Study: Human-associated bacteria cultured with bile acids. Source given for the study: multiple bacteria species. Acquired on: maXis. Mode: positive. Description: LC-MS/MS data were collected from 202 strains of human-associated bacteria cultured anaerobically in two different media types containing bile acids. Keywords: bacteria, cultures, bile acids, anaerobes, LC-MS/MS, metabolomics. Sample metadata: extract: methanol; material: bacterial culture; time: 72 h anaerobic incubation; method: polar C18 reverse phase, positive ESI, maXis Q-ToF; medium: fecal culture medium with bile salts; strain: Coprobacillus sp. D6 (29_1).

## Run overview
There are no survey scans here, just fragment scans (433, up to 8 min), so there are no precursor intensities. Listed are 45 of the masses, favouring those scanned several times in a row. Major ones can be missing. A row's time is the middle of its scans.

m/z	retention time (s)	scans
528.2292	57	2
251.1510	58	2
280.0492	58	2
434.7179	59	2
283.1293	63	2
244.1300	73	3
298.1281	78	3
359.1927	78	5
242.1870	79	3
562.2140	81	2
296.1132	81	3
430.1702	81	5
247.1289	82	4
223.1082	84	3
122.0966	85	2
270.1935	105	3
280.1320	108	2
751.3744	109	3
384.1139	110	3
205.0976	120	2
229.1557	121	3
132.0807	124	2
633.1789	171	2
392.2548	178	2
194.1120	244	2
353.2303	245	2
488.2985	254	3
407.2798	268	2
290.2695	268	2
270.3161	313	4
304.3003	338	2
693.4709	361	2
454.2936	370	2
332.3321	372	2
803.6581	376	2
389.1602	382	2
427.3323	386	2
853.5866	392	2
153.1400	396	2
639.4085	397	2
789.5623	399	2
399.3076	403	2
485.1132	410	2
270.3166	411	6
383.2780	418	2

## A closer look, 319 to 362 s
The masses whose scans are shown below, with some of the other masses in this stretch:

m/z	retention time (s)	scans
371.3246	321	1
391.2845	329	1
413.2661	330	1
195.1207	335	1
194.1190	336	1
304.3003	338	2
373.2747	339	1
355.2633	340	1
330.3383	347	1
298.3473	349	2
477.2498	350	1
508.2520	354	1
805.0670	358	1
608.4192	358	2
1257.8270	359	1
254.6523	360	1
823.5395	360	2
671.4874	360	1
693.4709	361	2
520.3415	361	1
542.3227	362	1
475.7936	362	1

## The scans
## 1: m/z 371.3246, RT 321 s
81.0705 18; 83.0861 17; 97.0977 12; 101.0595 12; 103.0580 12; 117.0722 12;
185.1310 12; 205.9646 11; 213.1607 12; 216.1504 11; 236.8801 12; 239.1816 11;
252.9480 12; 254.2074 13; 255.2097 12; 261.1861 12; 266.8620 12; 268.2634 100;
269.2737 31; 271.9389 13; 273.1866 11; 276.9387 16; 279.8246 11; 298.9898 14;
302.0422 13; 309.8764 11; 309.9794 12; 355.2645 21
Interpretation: Best ion formula, uncertain: C21H43N2O3+. A better scan would help confirm this. Much of the strong signal is not assigned to this ion.

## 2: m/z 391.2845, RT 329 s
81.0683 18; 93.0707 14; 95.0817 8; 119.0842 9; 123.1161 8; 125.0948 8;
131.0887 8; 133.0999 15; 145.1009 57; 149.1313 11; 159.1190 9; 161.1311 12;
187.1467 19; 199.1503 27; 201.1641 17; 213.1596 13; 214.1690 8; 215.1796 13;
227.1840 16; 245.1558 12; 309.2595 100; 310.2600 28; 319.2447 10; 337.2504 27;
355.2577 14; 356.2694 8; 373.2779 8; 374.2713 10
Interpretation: Composition C24H39O4+; not identified further. A better scan would help confirm this.

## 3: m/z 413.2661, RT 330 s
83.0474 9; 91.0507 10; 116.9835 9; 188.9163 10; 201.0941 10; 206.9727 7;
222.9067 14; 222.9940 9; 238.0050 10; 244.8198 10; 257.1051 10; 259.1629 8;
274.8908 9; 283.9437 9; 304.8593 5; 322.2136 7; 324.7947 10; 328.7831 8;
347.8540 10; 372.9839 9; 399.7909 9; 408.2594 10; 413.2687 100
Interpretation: Best ion formula, uncertain: C24H38NaO4+. A better scan would help confirm this.

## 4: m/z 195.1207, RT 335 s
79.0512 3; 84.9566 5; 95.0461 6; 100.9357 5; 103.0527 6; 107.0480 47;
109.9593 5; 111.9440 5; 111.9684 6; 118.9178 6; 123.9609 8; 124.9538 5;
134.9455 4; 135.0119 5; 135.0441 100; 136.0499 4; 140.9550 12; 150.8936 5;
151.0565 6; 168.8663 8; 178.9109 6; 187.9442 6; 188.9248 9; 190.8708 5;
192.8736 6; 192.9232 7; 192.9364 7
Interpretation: Composition C11H16NO2+; not identified further. The selected precursor is its M+1 isotope peak. Estimated probability 0.94.

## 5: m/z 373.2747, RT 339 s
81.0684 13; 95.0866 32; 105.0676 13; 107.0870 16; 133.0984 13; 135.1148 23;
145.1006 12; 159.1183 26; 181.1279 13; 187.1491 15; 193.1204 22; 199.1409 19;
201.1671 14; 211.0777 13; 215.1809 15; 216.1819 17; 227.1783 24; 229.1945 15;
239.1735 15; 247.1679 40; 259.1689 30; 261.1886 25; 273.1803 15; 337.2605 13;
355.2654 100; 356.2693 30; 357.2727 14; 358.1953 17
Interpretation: Composition C24H37O3+; not identified further.

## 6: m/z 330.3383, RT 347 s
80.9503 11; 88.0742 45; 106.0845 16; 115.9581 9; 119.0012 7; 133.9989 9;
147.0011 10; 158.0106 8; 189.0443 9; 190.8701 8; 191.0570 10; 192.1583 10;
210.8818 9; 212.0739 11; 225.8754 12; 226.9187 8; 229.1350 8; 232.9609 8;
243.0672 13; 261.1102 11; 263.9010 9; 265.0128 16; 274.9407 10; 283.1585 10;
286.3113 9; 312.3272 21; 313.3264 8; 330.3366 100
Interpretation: Composition C20H44NO2+; not identified further. A better scan would help confirm this.

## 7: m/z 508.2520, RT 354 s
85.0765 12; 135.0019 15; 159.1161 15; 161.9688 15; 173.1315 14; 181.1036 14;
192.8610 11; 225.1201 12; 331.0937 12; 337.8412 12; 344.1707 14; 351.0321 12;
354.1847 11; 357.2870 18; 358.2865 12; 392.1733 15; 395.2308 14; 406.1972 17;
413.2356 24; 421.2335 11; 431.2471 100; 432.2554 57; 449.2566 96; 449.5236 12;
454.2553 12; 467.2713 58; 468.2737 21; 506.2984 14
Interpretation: Low-mass fragments fit 159.1161 C12H15+, 85.0765 C4H9N2+.

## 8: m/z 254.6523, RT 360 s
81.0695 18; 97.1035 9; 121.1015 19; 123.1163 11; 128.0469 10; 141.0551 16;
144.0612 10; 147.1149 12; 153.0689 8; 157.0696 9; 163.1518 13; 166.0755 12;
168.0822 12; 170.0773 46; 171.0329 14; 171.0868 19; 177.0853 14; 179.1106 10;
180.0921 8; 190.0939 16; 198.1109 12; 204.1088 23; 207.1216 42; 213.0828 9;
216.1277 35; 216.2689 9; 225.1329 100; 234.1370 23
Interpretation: Unassigned.

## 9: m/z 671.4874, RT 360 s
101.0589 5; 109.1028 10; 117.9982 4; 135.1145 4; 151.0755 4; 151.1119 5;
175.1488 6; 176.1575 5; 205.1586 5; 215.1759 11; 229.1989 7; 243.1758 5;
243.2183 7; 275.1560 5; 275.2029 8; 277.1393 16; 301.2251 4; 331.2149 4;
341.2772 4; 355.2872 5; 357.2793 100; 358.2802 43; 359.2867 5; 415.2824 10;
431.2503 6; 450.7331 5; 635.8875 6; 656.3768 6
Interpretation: Likely formula C41H66O7 ([M+H]+, ion C41H67O7+). A better scan would help confirm this. Estimated probability 0.75.
Peak assignments:
101.0589 C5H9O2+
151.0755 C9H11O2+
151.1119 C10H15O+
175.1488 C13H19+
205.1586 C14H21O+
357.2793 C24H37O2+
415.2824 C26H39O4+
Ranked candidates for C41H66O7 [M+H]+:
0.26 CC(CCC(=O)O)C1CCC2C3CCC4CC(OC5OC6OC(C)(C)C7CCC8C(C)CCC(C5C)C68O7)CCC4(C)C3CC(O)C12C
0.74 not listed

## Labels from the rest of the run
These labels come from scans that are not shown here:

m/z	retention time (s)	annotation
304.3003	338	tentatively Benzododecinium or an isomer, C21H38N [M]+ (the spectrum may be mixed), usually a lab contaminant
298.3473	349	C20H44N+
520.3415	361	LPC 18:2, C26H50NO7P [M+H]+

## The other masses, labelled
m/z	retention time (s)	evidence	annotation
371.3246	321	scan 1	tentatively C21H43N2O3+ (the spectrum may be mixed)
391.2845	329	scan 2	probably C24H39O4+
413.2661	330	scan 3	tentatively C24H38NaO4+
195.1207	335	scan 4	perhaps an isotope peak of C11H16NO2+
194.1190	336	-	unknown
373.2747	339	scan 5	probably C24H37O3+
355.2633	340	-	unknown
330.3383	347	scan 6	probably C20H44NO2+
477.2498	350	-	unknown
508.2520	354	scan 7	unknown
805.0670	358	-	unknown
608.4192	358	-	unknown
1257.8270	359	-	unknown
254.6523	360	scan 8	unknown
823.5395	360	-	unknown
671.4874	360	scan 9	probably C41H66O7 [M+H]+
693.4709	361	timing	probably [M+Na]+ of the molecule that gives 671.4874 (C41H66O7)
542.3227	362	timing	probably [M+Na]+ of the molecule that gives 520.3415 (LPC 18:2)
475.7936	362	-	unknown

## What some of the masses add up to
- At 360 s, 2 masses probably come from one molecule, C41H66O7: 671.4874 [M+H]+ and 693.4709 [M+Na]+.
- At 361 s, 2 masses probably come from one molecule, LPC 18:2 (C26H50NO7P): 520.3415 [M+H]+ and 542.3227 [M+Na]+.